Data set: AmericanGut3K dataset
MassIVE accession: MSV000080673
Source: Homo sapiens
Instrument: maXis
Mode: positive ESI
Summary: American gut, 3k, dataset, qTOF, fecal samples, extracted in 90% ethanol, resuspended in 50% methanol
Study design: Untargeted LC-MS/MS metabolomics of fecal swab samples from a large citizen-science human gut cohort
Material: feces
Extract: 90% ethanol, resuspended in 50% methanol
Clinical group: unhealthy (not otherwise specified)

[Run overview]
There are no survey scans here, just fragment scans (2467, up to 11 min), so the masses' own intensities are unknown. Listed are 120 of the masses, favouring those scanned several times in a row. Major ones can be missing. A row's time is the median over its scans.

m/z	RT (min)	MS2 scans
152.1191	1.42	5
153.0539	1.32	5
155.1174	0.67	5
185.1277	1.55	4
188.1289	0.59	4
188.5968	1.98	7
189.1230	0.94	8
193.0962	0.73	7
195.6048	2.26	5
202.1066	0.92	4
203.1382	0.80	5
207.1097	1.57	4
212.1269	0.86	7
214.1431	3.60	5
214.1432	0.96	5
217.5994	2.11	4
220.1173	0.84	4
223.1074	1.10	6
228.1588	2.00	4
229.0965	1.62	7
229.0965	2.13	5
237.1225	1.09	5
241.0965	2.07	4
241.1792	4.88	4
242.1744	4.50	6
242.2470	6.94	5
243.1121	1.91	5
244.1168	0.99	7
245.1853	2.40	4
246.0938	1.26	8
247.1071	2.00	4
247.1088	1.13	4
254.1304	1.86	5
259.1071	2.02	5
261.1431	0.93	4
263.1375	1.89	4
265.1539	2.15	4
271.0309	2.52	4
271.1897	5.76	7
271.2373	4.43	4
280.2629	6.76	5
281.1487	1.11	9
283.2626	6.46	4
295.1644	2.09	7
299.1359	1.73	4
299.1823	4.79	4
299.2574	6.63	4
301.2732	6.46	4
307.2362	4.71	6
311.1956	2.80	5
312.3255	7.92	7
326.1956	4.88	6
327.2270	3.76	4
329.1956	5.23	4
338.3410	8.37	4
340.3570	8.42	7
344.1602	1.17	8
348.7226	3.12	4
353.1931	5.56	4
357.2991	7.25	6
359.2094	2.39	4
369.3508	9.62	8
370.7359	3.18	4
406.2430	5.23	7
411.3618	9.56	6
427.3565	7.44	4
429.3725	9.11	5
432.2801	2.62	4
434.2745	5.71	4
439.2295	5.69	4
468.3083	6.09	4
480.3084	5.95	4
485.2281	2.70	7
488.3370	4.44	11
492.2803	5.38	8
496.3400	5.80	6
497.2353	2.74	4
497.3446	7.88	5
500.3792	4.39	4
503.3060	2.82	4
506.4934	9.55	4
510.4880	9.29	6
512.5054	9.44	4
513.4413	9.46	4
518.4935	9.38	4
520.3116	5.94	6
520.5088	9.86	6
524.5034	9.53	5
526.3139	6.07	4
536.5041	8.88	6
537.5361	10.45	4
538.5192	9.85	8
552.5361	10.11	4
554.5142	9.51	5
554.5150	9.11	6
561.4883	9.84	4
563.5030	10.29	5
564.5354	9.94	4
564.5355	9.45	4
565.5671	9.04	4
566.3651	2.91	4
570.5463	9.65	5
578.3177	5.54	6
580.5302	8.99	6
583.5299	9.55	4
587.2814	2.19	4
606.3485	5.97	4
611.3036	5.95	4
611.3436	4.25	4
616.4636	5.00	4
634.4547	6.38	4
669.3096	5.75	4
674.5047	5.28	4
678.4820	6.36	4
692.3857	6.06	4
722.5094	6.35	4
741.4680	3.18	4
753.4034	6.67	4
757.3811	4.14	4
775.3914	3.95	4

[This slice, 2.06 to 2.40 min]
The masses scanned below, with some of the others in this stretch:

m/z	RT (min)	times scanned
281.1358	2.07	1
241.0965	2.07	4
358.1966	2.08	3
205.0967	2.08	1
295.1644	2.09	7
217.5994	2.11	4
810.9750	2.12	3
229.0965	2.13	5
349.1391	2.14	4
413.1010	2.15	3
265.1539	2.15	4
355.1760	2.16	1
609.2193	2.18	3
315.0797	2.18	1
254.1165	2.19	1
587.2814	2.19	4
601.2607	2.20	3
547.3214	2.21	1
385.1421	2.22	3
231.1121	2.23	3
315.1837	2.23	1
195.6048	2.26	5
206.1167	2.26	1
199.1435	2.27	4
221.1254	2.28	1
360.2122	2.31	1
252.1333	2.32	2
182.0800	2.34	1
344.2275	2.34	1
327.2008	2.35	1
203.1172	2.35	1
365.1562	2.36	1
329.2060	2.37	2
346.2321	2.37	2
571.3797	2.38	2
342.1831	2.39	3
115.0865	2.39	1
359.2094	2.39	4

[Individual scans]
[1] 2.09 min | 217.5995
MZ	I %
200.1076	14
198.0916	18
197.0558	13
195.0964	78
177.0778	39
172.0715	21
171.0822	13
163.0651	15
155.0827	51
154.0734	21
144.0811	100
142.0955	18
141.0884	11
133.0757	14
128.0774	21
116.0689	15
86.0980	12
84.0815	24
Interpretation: Formula: undetermined. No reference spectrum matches.

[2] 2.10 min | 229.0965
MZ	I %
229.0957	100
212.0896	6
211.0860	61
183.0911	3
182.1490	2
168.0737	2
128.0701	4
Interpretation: Ion C13H13N2O2+, likely [M+H]+ of C13H12N2O2; structure open.
Peak assignments:
  183.0911 = C12H11N2+
  211.0860 = C13H11N2O+
  229.0957 = precursor
Structure candidates for C13H12N2O2 [M+H]+, most likely first:
  2-(2-aminoanilino)benzoic acid, Nc1ccccc1Nc1ccccc1C(=O)O, p=0.09
  Sphecoline A, CC(O)c1[nH]c(=O)cc2c1[nH]c1ccccc12, p=0.05
  1-(9H-pyrido[3,4-b]indol-1-yl)ethane-1,2-diol, OCC(O)c1nccc2c1[nH]c1ccccc12, p=0.04
  6,7,8,9-tetrahydrophenazine-1-carboxylic acid, O=C(O)c1cccc2nc3c(nc12)CCCC3, p=0.03
  not listed, p=0.79

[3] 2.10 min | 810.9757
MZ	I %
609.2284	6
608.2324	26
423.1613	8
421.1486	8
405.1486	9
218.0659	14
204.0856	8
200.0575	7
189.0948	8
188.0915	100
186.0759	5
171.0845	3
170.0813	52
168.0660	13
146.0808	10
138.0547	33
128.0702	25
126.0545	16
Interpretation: Low-mass fragments fit 170.0813 C8H12NO3+, 146.0808 C6H12NO3+, 138.0547 C7H8NO2+. Formula: undetermined. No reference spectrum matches.

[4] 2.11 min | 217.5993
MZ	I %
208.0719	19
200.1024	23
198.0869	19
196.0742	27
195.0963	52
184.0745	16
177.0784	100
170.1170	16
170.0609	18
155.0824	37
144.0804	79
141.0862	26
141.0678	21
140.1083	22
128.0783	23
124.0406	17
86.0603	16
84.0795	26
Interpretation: Formula: undetermined. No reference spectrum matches.

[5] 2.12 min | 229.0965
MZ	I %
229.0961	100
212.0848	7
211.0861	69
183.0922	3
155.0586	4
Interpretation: Ion formula C13H13N2O2+; adduct and structure open. Another ion of the same compound would help confirm this.
Peak assignments:
  211.0861 = C13H11N2O+
  229.0961 = precursor

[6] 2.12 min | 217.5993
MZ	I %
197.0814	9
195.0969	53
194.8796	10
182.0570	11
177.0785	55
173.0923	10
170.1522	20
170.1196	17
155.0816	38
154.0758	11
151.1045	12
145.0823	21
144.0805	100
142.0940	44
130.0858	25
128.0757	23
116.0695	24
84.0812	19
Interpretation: Formula: undetermined. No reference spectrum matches.

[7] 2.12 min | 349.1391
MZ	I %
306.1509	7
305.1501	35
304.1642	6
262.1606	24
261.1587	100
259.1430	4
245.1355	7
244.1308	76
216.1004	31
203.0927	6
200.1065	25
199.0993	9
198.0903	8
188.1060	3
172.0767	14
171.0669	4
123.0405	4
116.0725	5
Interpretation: Best ion formula, uncertain: C17H21N2O6+. Another ion of the same compound would help confirm this.
Peak assignments:
  198.0903 = C13H12NO+
  200.1065 = C13H14NO+
  216.1004 = C13H14NO2+
  259.1430 = C15H19N2O2+
  261.1587 = C15H21N2O2+
  305.1501 = C16H21N2O4+

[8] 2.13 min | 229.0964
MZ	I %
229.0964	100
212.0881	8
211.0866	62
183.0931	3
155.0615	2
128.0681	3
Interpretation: Best ion formula, uncertain: C13H13N2O2+. Another ion of the same compound would help confirm this.
Peak assignments:
  211.0866 = C13H11N2O+
  229.0964 = precursor

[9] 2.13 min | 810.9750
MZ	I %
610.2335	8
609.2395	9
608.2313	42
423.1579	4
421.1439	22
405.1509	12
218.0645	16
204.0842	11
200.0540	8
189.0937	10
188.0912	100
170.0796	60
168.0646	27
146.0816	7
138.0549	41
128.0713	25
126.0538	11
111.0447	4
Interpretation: Low-mass fragments fit 146.0816 C6H12NO3+, 138.0549 C7H8NO2+. Formula: undetermined. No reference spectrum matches.

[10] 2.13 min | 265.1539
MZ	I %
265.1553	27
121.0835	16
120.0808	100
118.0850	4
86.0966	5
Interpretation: Ion formula C14H21N2O3+; adduct and structure open. This scan alone may not settle the call.
Peak assignments:
  86.0966 = C5H12N+
  118.0850 = C5H12NO2+
  120.0808 = C8H10N+
  265.1553 = precursor

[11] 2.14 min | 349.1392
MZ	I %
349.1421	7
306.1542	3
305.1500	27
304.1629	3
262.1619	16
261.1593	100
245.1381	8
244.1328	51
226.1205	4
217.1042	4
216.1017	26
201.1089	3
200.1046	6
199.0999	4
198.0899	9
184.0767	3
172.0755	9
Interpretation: Best ion formula, uncertain: C17H21N2O6+. Another ion of the same compound would help confirm this.
Peak assignments:
  172.0755 = C11H10NO+
  198.0899 = C13H12NO+
  216.1017 = C13H14NO2+
  244.1328 = C15H18NO2+
  261.1593 = C15H21N2O2+
  305.1500 = C16H21N2O4+
  349.1421 = precursor

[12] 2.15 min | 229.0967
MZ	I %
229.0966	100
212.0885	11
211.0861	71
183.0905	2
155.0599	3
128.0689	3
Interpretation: Ion formula C13H13N2O2+; adduct and structure open. Another ion of the same compound would help confirm this.
Peak assignments:
  211.0861 = C13H11N2O+
  229.0966 = precursor

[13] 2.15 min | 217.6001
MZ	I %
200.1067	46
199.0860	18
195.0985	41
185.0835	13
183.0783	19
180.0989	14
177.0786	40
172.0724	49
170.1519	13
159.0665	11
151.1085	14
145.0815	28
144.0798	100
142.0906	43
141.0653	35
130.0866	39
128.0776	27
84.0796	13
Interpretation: Formula: undetermined. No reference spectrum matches.

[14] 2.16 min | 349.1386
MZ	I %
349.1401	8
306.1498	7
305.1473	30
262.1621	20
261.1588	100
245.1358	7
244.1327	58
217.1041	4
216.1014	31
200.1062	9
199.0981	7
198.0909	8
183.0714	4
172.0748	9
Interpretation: Precursor loses CO2 to 305.1473. Candidate ion formulas, none certain: C17H21N2O6+, score 0.61. The first would be C17H20N2O6 as [M+H]+. Assuming C17H21N2O6+: assigned product ions: 305.1473 C16H21N2O4+, 261.1588 C15H21N2O2+, 244.1327 C15H18NO2+, 216.1014 C13H14NO2+, 200.1062 C13H14NO+, 198.0909 C13H12NO+, 172.0748 C11H10NO+. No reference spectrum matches.

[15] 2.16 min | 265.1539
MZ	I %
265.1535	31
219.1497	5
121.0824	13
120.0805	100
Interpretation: [M+H]+ of C14H20N2O3; a weak lead is Phenylalanylvaline, CC(C)C(NC(=O)C(N)Cc1ccccc1)C(=O)O or something close to it. This scan alone may not settle the call.
Peak assignments:
  120.0805 = C8H10N+
  219.1497 = C13H19N2O+
  265.1535 = precursor
Structure candidates for C14H20N2O3 [M+H]+, most likely first:
  Phenylalanylvaline, CC(C)C(NC(=O)C(N)Cc1ccccc1)C(=O)O, p=0.31
  not listed, p=0.69

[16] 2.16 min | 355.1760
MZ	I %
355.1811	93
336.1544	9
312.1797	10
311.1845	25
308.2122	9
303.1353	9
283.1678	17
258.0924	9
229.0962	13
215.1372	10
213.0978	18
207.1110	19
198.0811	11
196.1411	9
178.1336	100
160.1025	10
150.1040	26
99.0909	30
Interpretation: Precursor loses CO2 to 311.1845. Candidate ion formulas, none certain: C19H23N4O3+, score 0.51. The first would be C19H22N4O3 as [M+H]+. Assuming C19H23N4O3+: fragment formulas: 311.1845 C18H23N4O+, 229.0962 C13H13N2O2+, 213.0978 C8H13N4O3+, 178.1336 C10H16N3+, 99.0909 C5H11N2+. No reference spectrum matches.

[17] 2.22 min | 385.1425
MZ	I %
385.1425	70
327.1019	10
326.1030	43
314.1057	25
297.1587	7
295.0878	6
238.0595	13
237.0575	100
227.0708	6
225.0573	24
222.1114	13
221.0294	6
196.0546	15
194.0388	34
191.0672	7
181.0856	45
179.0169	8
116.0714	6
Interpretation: Best ion formula, uncertain: C17H25N2O6S+.
Peak assignments:
  181.0856 = C10H13O3+
  194.0388 = C10H10O2S+•
  196.0546 = C10H12O2S+•
  222.1114 = C12H16NO3+
  225.0573 = C11H13O3S+
  237.0575 = C12H13O3S+
  295.0878 = C17H15N2OS+
  314.1057 = C14H20NO5S+
  326.1030 = C15H20NO5S+
  385.1425 = precursor

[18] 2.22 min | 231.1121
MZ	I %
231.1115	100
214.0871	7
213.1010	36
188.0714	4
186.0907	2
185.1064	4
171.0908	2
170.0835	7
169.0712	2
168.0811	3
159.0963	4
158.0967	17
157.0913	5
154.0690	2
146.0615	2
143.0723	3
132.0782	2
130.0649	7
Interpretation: Ion C13H15N2O2+, likely [M+H]+ of C13H14N2O2; structure open.
Peak assignments:
  130.0649 = C9H8N+
  158.0967 = C11H12N+
  168.0811 = C12H10N+
  170.0835 = C11H10N2+•
  171.0908 = C11H11N2+
  185.1064 = C12H13N2+
  186.0907 = C12H12NO+
  213.1010 = C13H13N2O+
  231.1115 = precursor

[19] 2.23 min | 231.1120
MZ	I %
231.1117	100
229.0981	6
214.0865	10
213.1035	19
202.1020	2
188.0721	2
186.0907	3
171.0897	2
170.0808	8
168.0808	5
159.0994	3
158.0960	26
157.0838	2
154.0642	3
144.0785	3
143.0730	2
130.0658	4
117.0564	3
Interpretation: Ion formula C13H15N2O2+; adduct and structure open.
Peak assignments:
  117.0564 = C8H7N+•
  154.0642 = C11H8N+
  158.0960 = C11H12N+
  168.0808 = C12H10N+
  186.0907 = C12H12NO+
  214.0865 = C13H12NO2+
  231.1117 = precursor
Structure candidates for C13H14N2O2 [M+H]+, most likely first:
  Tetrahydroharman-3-carboxylic acid, CC1NC(C(=O)O)Cc2c1[nH]c1ccccc21, p=0.14
  not listed, p=0.86

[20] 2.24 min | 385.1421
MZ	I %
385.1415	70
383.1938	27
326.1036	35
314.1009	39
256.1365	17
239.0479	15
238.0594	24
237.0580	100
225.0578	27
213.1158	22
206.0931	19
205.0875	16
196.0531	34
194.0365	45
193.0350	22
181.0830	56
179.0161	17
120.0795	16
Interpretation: Best ion formula, uncertain: C17H25N2O6S+. This scan alone may not settle the call.

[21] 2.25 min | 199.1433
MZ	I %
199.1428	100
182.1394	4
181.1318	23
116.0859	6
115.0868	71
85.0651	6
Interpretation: Best ion formula, uncertain: C10H19N2O2+. This scan alone may not settle the call.
Peak assignments:
  85.0651 = C5H9O+
  115.0868 = C5H11N2O+
  199.1428 = precursor

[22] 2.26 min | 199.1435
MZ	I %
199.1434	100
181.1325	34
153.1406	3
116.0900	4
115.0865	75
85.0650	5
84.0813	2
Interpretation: Ion C10H19N2O2+, likely [M+H]+ of C10H18N2O2; structure open.
Peak assignments:
  85.0650 = C5H9O+
  115.0865 = C5H11N2O+
  181.1325 = C10H17N2O+
  199.1434 = precursor
Structure candidates for C10H18N2O2 [M+H]+, most likely first:
  3-methyl-N-(2-oxopiperidin-3-yl)butanamide, CC(C)CC(=O)NC1CCCNC1=O, p=0.17
  CCCCC(=O)NC1CCCNC1=O (in silico), p=0.06
  not listed, p=0.77

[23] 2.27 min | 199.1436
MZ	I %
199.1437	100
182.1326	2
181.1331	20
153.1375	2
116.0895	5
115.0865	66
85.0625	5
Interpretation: Ion C10H19N2O2+, likely [M+H]+ of C10H18N2O2; structure open.
Peak assignments:
  115.0865 = C5H11N2O+
  181.1331 = C10H17N2O+
  199.1437 = precursor
Structure candidates for C10H18N2O2 [M+H]+, most likely first:
  3-methyl-N-(2-oxopiperidin-3-yl)butanamide, CC(C)CC(=O)NC1CCCNC1=O, p=0.17
  CCCCC(=O)NC1CCCNC1=O (in silico), p=0.06
  not listed, p=0.77

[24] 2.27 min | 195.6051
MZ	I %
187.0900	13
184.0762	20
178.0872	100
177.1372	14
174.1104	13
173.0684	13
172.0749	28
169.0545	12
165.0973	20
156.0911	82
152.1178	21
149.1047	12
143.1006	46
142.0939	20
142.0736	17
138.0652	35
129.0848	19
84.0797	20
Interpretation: Formula: undetermined. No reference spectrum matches.

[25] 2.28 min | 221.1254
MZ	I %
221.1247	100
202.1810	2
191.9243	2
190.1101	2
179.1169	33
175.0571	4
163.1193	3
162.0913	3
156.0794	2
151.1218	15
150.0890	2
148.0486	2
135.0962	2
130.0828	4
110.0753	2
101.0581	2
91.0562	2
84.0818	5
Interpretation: Comes out with scan 22, and together they fit one molecule, C10H18N2O2, as [M+H]+ there and [M+Na]+ here. From this scan alone: Low-mass fragments fit 151.1218 C9H15N2+. Formula: undetermined. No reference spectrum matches.

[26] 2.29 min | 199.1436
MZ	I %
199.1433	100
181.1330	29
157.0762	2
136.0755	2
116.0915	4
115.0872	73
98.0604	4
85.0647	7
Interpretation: Ion C10H19N2O2+, likely [M+H]+ of C10H18N2O2; structure open. This scan alone may not settle the call.
Peak assignments:
  85.0647 = C5H9O+
  98.0604 = C5H8NO+
  115.0872 = C5H11N2O+
  181.1330 = C10H17N2O+
  199.1433 = precursor

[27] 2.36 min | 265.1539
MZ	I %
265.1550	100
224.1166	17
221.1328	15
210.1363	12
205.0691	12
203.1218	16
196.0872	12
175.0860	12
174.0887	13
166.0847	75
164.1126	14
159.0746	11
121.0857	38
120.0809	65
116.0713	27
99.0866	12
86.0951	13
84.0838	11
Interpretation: Best ion formula, uncertain: C14H21N2O3+.

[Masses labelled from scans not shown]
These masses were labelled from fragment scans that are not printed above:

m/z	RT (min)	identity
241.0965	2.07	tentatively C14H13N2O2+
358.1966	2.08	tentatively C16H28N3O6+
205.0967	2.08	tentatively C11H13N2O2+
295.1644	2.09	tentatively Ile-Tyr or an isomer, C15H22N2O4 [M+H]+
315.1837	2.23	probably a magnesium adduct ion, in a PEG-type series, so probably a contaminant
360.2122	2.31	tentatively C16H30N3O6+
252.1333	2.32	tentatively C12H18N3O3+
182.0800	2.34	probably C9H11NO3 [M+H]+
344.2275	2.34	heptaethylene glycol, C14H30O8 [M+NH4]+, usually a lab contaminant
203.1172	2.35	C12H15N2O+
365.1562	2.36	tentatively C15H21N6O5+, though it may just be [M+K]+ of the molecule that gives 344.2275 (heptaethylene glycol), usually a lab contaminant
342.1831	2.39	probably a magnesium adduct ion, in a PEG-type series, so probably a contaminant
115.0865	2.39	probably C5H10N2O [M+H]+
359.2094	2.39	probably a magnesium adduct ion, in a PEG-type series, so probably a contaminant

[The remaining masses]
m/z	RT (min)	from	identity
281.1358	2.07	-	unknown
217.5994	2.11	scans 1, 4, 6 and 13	unknown
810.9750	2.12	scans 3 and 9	unknown
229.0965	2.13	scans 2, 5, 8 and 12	probably C13H12N2O2 [M+H]+
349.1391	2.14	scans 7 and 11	tentatively C17H21N2O6+
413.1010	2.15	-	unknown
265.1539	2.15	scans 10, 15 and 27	tentatively Phenylalanylvaline or an isomer, C14H20N2O3 [M+H]+
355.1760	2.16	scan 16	unknown
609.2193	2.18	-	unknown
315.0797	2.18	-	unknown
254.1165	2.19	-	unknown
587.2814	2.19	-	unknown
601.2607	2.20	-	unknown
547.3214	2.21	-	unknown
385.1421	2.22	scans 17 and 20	tentatively C17H25N2O6S+
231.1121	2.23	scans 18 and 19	probably C13H14N2O2 [M+H]+
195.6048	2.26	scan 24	unknown
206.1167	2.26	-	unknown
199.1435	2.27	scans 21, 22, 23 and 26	probably C10H18N2O2 [M+H]+
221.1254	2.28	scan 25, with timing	probably [M+Na]+ of the molecule that gives 199.1435 (C10H18N2O2)
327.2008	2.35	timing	probably [M+H]+ of the molecule that gives 344.2275 (heptaethylene glycol), usually a lab contaminant
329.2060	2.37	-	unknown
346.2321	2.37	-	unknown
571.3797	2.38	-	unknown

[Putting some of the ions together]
- At 2.27 min, 2 masses probably come from one molecule, C10H18N2O2: 199.1435 [M+H]+ and 221.1254 [M+Na]+.
- At 2.34 min, 2 masses probably come from one molecule, heptaethylene glycol (C14H30O8), usually a lab contaminant: 344.2275 [M+NH4]+ and 327.2008 [M+H]+.